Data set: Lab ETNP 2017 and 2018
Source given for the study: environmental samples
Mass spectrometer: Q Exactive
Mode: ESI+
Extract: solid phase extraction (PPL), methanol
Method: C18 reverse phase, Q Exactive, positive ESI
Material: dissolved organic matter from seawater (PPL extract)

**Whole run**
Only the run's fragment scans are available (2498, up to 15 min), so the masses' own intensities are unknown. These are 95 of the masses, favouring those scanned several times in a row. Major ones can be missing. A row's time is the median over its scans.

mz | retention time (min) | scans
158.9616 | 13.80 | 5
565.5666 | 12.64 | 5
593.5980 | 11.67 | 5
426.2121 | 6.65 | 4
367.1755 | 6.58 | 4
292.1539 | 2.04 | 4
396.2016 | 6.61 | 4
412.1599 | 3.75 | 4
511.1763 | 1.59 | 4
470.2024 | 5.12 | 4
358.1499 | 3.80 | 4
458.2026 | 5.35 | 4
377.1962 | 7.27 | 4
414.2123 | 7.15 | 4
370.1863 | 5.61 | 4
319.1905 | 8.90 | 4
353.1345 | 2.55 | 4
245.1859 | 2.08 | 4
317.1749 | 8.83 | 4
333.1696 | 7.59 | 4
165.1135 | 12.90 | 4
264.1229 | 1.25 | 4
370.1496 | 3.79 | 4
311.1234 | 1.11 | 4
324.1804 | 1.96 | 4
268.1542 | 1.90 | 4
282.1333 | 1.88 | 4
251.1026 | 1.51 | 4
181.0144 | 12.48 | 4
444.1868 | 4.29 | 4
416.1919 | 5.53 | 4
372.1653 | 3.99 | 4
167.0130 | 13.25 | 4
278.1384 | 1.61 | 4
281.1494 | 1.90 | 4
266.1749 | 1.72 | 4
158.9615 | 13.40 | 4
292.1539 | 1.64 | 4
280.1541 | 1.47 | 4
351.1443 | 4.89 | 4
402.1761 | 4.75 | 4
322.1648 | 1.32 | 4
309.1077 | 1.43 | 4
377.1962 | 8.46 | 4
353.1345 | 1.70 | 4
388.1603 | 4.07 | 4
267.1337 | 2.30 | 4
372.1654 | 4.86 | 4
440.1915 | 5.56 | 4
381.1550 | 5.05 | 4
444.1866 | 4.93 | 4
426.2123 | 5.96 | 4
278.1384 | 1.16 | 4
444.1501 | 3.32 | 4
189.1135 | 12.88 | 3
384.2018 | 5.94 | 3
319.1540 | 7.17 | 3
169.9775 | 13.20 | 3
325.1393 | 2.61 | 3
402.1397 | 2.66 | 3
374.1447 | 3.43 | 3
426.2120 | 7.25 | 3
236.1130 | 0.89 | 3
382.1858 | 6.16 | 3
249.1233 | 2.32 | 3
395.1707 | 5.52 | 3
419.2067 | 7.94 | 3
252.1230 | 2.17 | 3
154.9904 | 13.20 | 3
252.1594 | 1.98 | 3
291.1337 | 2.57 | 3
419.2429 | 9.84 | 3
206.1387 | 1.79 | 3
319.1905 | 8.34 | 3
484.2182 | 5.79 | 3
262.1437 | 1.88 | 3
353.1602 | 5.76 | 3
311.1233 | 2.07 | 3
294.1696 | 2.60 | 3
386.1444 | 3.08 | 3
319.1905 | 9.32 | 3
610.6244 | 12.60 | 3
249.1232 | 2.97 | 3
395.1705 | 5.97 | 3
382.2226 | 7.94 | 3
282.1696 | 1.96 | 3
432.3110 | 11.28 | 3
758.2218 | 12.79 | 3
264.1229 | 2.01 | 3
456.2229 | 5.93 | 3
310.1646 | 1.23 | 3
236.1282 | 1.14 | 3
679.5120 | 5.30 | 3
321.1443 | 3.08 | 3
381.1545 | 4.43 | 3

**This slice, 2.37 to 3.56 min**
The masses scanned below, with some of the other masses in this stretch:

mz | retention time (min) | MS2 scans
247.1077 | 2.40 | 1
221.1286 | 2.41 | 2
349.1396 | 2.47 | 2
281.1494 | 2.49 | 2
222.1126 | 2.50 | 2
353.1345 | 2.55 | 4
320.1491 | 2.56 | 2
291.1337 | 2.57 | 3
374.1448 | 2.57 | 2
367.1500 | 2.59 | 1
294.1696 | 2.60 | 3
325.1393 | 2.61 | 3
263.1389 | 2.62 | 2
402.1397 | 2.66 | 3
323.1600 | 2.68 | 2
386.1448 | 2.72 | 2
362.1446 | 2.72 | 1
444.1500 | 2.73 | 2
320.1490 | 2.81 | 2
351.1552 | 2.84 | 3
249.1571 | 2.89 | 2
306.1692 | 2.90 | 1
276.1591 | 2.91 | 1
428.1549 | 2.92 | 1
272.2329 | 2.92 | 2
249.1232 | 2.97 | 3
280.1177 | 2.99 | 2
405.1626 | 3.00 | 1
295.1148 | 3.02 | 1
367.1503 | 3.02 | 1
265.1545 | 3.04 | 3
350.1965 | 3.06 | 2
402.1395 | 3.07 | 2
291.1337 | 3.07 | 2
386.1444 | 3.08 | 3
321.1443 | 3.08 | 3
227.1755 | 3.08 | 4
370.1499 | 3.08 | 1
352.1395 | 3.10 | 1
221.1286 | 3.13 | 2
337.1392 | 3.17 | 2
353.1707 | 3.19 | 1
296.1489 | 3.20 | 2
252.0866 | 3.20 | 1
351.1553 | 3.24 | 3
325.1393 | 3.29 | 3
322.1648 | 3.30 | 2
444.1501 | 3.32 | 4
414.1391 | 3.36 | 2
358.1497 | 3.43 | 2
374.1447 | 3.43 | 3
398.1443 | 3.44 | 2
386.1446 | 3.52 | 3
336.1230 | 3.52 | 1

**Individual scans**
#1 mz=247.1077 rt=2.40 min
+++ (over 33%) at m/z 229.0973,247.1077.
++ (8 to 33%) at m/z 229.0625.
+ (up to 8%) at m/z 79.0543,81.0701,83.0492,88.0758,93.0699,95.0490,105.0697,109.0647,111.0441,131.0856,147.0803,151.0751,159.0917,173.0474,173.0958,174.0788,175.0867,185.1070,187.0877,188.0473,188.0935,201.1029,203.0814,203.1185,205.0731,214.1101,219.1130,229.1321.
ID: Ion formula C13H15N2O3+; adduct and structure open.
Peak assignments:
247.1077: precursor
229.0973: C13H13N2O2+ loss of H2O
203.1185: C12H15N2O+ loss of CO2
201.1029: C12H13N2O+ loss of CH2O2
174.0788: C10H10N2O+•

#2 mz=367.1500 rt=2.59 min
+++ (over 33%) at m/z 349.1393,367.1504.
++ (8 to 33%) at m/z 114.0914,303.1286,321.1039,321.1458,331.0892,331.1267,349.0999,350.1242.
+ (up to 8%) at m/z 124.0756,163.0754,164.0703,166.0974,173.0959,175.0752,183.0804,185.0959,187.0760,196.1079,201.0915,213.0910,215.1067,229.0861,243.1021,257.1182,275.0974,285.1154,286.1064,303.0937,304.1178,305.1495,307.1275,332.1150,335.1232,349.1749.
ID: Ion formula C17H23N2O7+; adduct and structure open. Another ion of the same compound would help confirm this.
Peak assignments:
367.1504: precursor
350.1242: C17H20NO7+ loss of NH3
349.1393: C17H21N2O6+ loss of H2O
335.1232: C16H19N2O6+ loss of CH4O
305.1495: C16H21N2O4+ loss of CH2O3
304.1178: C16H18NO5+ loss of CH5NO2
286.1064: C16H16NO4+
243.1021: C15H15O3+
229.0861: C14H13O3+
215.1067: C14H15O2+
213.0910: C14H13O2+
201.0915: C13H13O2+
187.0760: C12H11O2+
185.0959: C13H13O+
183.0804: C13H11O+
175.0752: C11H11O2+
173.0959: C12H13O+
164.0703: C9H10NO2+
163.0754: C10H11O2+
124.0756: C7H10NO+
114.0914: C6H12NO+

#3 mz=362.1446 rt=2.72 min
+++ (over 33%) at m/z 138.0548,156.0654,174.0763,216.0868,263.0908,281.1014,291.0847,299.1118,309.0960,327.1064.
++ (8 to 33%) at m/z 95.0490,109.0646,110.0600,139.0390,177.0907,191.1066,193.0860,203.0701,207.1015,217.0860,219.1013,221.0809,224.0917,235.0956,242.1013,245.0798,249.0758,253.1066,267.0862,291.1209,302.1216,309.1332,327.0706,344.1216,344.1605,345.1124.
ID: Ion formula C15H24NO9+; adduct and structure open.
Peak assignments:
327.1064: C15H19O8+ loss of H2O + NH3
309.0960: C15H17O7+ loss of 2 H2O + NH3
299.1118: C14H19O7+ loss of CH5NO2
281.1014: C14H17O6+
267.0862: C13H15O6+
263.0908: C14H15O5+
253.1066: C13H17O5+
249.0758: C13H13O5+
245.0798: C14H13O4+
242.1013: C11H16NO5+
235.0956: C13H15O4+
224.0917: C11H14NO4+
221.0809: C12H13O4+
219.1013: C13H15O3+
217.0860: C13H13O3+
216.0868: C9H14NO5+
207.1015: C12H15O3+
203.0701: C12H11O3+
193.0860: C11H13O3+
191.1066: C12H15O2+
177.0907: C11H13O2+
174.0763: C7H12NO4+
156.0654: C7H10NO3+
139.0390: C7H7O3+
138.0548: C7H8NO2+
110.0600: C6H8NO+
109.0646: C7H9O+
95.0490: C6H7O+

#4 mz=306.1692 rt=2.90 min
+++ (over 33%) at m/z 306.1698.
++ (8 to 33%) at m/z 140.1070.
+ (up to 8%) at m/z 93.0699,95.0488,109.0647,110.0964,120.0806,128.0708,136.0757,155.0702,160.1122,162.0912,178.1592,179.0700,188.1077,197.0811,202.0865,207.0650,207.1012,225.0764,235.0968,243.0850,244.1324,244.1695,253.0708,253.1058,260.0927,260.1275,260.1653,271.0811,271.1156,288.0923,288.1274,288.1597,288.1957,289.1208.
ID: Ion formula probably C17H24NO4+.
Peak assignments:
306.1698: precursor
288.1597: C17H22NO3+ loss of H2O
260.1653: C16H22NO2+ loss of CH2O2
260.1275: C15H18NO3+ loss of C2H6O
244.1695: C16H22NO+ loss of CH2O3
244.1324: C15H18NO2+ loss of C2H6O2
207.1012: C12H15O3+ loss of C5H9NO
207.0650: C11H11O4+ loss of C6H13N
202.0865: C12H12NO2+
197.0811: C10H13O4+
179.0700: C10H11O3+
178.1592: C12H20N+
162.0912: C10H12NO+
160.1122: C11H14N+
155.0702: C8H11O3+
140.1070: C8H14NO+
136.0757: C8H10NO+
110.0964: C7H12N+
95.0488: C6H7O+

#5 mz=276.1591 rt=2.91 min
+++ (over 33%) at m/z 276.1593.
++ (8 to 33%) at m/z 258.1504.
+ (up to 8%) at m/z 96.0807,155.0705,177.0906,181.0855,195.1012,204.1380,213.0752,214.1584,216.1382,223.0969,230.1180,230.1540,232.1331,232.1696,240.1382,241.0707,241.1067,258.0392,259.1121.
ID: Ion formula probably C16H22NO3+.
Peak assignments:
276.1593: precursor
240.1382: C16H18NO+ loss of 2 H2O
232.1696: C15H22NO+ loss of CO2
232.1331: C14H18NO2+ loss of C2H4O
230.1540: C15H20NO+ loss of CH2O2
230.1180: C14H16NO2+ loss of C2H6O
216.1382: C14H18NO+ loss of C2H4O2
214.1584: C15H20N+ loss of CH2O3
204.1380: C13H18NO+ loss of C3H4O2
195.1012: C11H15O3+ loss of C5H7N
181.0855: C10H13O3+ loss of C6H9N
177.0906: C11H13O2+ loss of C5H9NO
155.0705: C8H11O3+
96.0807: C6H10N+

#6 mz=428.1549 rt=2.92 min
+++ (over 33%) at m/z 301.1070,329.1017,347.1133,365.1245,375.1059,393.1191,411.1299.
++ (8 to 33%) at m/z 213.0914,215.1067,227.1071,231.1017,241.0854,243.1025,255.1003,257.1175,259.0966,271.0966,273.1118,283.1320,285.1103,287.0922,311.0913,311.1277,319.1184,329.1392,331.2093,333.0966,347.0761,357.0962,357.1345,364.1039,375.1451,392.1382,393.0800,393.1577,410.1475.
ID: Likely formula C19H22O10 ([M+NH4]+, ion C19H26NO10+).

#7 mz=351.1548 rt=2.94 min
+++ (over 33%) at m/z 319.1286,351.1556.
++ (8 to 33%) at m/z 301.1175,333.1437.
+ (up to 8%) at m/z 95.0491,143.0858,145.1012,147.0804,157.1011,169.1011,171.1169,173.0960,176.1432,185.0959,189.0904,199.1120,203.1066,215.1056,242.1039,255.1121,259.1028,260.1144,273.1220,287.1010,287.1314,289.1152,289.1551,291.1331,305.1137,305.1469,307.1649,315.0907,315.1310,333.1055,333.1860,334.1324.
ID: Ion formula probably C17H23N2O6+.
Peak assignments:
351.1556: precursor
333.1437: C17H21N2O5+ loss of H2O
319.1286: C16H19N2O5+ loss of CH4O
305.1137: C15H17N2O5+ loss of C2H6O
301.1175: C16H17N2O4+
291.1331: C15H19N2O4+ loss of C2H4O2

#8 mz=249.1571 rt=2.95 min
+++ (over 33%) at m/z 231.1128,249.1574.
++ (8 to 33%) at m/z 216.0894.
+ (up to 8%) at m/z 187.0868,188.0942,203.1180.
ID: Ion formula C12H22N2NaO2+; adduct and structure open. Another ion of the same compound would help confirm this. Some main peaks are unassigned, so the spectrum may be mixed.

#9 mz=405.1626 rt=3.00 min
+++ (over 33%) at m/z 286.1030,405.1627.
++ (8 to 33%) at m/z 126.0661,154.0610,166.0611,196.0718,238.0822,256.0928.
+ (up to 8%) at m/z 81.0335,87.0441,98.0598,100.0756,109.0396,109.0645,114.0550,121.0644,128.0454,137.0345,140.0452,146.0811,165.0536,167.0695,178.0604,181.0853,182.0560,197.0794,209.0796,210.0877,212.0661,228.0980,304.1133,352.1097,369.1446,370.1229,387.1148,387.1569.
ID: Fragments with one fitting formula: 154.0610 C6H8N3O2+, 146.0811 C6H12NO3+, 126.0661 C5H8N3O+, 100.0756 C5H10NO+.

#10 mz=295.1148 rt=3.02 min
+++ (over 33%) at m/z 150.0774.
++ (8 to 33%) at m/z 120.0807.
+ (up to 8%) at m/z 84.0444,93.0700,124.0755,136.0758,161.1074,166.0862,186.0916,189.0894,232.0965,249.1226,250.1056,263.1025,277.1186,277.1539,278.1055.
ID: Candidate ion formulas, none certain: C11H15N6O4+, score 0.59. The first would be C11H14N6O4 as [M+H]+. Assuming C11H15N6O4+: fragment formulas: 150.0774 C6H8N5+, 120.0807 C8H10N+.

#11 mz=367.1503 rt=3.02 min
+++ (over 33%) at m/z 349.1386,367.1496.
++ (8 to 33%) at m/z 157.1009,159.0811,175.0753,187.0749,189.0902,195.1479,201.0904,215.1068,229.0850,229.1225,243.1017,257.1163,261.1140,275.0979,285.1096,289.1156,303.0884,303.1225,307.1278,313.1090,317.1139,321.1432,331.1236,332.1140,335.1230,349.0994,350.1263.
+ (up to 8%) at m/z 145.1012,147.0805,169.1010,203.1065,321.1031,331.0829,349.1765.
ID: Likely formula C17H22N2O7 ([M+H]+, ion C17H23N2O7+). This scan alone may not settle the call.
Peak assignments:
367.1496: precursor
349.1386: C17H21N2O6+ loss of H2O
335.1230: C16H19N2O6+ loss of CH4O
317.1139: C16H17N2O5+
307.1278: C15H19N2O5+ loss of C2H4O2
289.1156: C12H19NO7+•
257.1163: C16H17O3+
243.1017: C15H15O3+
229.1225: C15H17O2+
229.0850: C14H13O3+
215.1068: C14H15O2+
203.1065: C13H15O2+
201.0904: C13H13O2+
189.0902: C12H13O2+
187.0749: C12H11O2+
175.0753: C11H11O2+
169.1010: C13H13+
159.0811: C11H11O+
157.1009: C12H13+
147.0805: C10H11O+

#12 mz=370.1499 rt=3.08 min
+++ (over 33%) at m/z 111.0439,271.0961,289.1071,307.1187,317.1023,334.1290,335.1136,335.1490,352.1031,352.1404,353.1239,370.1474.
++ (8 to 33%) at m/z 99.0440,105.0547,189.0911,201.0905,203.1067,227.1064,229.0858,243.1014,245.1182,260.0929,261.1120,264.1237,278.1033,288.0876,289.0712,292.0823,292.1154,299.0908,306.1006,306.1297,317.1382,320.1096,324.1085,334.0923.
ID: Ion formula C17H24NO8+; adduct and structure open.
Peak assignments:
370.1474: precursor
353.1239: C17H21O8+ loss of NH3
334.1290: C17H20NO6+ loss of 2 H2O
324.1085: C15H18NO7+ loss of C2H6O
317.1023: C17H17O6+ loss of 2 H2O + NH3
299.0908: C17H15O5+
292.0823: C14H14NO6+
289.1071: C16H17O5+
289.0712: C15H13O6+
271.0961: C16H15O4+
264.1237: C14H18NO4+
261.1120: C15H17O4+
243.1014: C15H15O3+
229.0858: C14H13O3+
227.1064: C15H15O2+
203.1067: C13H15O2+
201.0905: C13H13O2+
189.0911: C12H13O2+
111.0439: C6H7O2+
105.0547: C4H9O3+
99.0440: C5H7O2+

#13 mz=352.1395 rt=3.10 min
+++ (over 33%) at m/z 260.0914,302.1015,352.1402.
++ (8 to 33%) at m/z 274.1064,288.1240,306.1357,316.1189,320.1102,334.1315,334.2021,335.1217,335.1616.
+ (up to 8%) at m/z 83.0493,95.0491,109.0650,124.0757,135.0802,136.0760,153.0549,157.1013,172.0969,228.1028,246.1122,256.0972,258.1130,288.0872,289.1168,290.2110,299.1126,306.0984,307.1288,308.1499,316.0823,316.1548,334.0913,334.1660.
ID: Likely formula C17H21NO7 ([M+H]+, ion C17H22NO7+).
Peak assignments:
352.1402: precursor
302.1015: C16H16NO5+
274.1064: C15H16NO4+ loss of C2H6O3
260.0914: C14H14NO4+ loss of C3H8O3
246.1122: C14H16NO3+
228.1028: C14H14NO2+
95.0491: C6H7O+

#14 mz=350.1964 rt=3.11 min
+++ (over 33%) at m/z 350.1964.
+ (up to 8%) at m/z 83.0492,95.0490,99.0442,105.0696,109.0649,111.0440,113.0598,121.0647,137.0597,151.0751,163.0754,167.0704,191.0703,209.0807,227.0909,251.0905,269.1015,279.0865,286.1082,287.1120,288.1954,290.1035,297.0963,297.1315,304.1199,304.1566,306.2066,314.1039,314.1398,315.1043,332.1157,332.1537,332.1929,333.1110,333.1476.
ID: Ion formula probably C19H28NO5+. This scan alone may not settle the call.

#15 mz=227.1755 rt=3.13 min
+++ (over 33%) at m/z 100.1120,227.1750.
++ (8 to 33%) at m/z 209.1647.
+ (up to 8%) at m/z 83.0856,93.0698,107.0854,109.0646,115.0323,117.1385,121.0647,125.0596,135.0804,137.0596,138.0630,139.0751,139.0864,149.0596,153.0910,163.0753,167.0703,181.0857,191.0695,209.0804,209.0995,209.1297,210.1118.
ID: Likely formula C12H22N2O2 ([M+H]+, ion C12H23N2O2+).
Possible structures for C12H22N2O2 [M+H]+ (probability):
0.37 1,8-diazacyclotetradecane-2,7-dione, O=C1CCCCC(=O)NCCCCCCN1
0.63 none of these
Peak assignments:
227.1750: precursor
209.1647: C12H21N2O+ loss of H2O
100.1120: C6H14N+
83.0856: C6H11+

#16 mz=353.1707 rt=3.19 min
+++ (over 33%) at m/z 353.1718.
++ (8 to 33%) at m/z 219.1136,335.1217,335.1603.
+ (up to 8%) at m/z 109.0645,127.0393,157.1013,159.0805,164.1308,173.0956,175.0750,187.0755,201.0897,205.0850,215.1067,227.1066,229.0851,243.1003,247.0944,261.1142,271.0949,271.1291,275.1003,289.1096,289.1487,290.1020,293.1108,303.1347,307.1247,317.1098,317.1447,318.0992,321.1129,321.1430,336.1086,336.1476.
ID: Likely formula C17H24N2O6 ([M+H]+, ion C17H25N2O6+). This scan alone may not settle the call.
Peak assignments:
353.1718: precursor
335.1603: C17H23N2O5+ loss of H2O
303.1347: C16H19N2O4+
290.1020: C15H16NO5+
271.1291: C12H19N2O5+ loss of C5H6O
229.0851: C14H13O3+
227.1066: C15H15O2+
219.1136: C12H15N2O2+
215.1067: C14H15O2+
205.0850: C12H13O3+
187.0755: C12H11O2+
175.0750: C11H11O2+
173.0956: C12H13O+
164.1308: C10H16N2+•
159.0805: C11H11O+
157.1013: C12H13+
127.0393: C6H7O3+
109.0645: C7H9O+

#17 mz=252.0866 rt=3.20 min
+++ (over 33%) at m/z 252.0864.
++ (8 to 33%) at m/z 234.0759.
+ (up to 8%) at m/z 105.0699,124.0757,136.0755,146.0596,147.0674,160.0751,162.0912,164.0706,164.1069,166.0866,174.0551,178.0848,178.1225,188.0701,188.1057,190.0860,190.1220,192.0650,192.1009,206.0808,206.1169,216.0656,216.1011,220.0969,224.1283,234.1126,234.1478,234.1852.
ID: Neutral losses: H2O to 234.0759, 2 H2O to 216.0656, CH2O2 to 206.0808, C2H4O2 to 192.0650. Fragments with one fitting formula: 166.0866 C9H12NO2+, 164.1069 C10H14NO+, 146.0596 C9H8NO+, 136.0755 C8H10NO+, 124.0757 C7H10NO+, 105.0699 C8H9+.

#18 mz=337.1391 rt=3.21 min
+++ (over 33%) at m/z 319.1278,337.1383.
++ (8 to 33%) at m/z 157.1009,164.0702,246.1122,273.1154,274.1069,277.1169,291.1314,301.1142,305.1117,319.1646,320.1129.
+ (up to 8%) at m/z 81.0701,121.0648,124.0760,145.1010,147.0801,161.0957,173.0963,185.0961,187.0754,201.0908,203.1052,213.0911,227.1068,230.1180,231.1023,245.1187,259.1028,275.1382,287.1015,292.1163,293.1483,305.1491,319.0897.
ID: Ion formula probably C16H21N2O6+. This scan alone may not settle the call.
Peak assignments:
337.1383: precursor
320.1129: C16H18NO6+ loss of NH3
319.1278: C16H19N2O5+ loss of H2O
275.1382: C15H19N2O3+ loss of CH2O3
274.1069: C15H16NO4+ loss of CH5NO2
246.1122: C14H16NO3+ loss of C2H5NO3
231.1023: C14H15O3+
230.1180: C14H16NO2+
227.1068: C15H15O2+
213.0911: C14H13O2+
201.0908: C13H13O2+
187.0754: C12H11O2+
185.0961: C13H13O+
173.0963: C12H13O+
164.0702: C9H10NO2+
161.0957: C11H13O+
157.1009: C12H13+
147.0801: C10H11O+
124.0760: C7H10NO+
121.0648: C8H9O+
81.0701: C6H9+

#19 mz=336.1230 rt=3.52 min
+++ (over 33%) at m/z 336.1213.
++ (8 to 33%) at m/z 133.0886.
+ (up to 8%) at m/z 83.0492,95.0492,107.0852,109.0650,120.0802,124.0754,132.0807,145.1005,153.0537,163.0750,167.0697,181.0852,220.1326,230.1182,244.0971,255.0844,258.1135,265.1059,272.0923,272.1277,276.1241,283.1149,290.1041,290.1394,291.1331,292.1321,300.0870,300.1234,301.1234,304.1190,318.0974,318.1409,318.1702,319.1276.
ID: Ion formula probably C20H18NO4+.
Peak assignments:
336.1213: precursor
272.0923: C15H14NO4+ loss of C5H4
244.0971: C14H14NO3+ loss of C6H4O
167.0697: C9H11O3+
132.0807: C9H10N+
124.0754: C7H10NO+
120.0802: C8H10N+
109.0650: C7H9O+
95.0492: C6H7O+

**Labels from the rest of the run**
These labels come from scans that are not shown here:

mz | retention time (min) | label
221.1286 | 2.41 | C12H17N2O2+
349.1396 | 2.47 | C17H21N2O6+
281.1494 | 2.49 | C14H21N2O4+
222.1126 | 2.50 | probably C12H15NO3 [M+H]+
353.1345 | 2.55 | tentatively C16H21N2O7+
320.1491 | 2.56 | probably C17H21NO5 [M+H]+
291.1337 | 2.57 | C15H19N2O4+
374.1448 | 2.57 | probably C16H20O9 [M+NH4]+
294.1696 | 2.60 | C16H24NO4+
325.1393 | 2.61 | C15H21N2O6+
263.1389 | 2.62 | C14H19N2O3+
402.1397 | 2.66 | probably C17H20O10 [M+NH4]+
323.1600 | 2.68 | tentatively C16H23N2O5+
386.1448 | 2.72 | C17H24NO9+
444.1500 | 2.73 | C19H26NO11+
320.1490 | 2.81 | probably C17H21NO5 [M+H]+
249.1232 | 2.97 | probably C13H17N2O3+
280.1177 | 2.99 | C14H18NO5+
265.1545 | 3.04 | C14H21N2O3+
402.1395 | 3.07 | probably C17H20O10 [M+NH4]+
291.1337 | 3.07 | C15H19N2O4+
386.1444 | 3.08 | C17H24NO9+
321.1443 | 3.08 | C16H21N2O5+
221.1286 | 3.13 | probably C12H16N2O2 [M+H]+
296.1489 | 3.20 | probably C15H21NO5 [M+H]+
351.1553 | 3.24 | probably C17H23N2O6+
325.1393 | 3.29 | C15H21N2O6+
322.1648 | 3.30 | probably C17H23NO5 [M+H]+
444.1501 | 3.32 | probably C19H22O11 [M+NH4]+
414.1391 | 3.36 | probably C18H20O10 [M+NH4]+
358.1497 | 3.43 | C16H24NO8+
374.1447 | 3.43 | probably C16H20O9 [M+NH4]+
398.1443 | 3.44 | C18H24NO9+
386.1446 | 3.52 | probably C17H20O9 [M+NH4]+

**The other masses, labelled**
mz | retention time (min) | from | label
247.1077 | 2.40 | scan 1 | C13H15N2O3+
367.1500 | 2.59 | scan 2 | probably C17H23N2O7+
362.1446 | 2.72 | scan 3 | C15H24NO9+
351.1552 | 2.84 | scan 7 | tentatively C17H23N2O6+
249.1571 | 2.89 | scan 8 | probably C12H22N2NaO2+ (the spectrum may be mixed)
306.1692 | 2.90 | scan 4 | tentatively C17H24NO4+
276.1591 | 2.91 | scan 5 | tentatively C16H22NO3+
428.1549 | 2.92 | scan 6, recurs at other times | probably C19H22O10 [M+NH4]+ (perhaps background, or a peak's tail)
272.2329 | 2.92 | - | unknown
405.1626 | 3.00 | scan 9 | unknown
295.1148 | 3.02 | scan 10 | unknown
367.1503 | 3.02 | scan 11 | probably C17H22N2O7 [M+H]+
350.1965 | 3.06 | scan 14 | tentatively C19H28NO5+
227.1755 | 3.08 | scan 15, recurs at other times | probably C12H22N2O2 [M+H]+ (perhaps background, or a peak's tail)
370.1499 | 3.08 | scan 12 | C17H24NO8+
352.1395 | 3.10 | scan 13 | probably C17H21NO7 [M+H]+
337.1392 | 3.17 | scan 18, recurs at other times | tentatively C16H21N2O6+ (perhaps background, or a peak's tail)
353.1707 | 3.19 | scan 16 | probably C17H24N2O6 [M+H]+
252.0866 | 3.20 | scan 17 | unknown
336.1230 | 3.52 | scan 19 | tentatively C20H18NO4+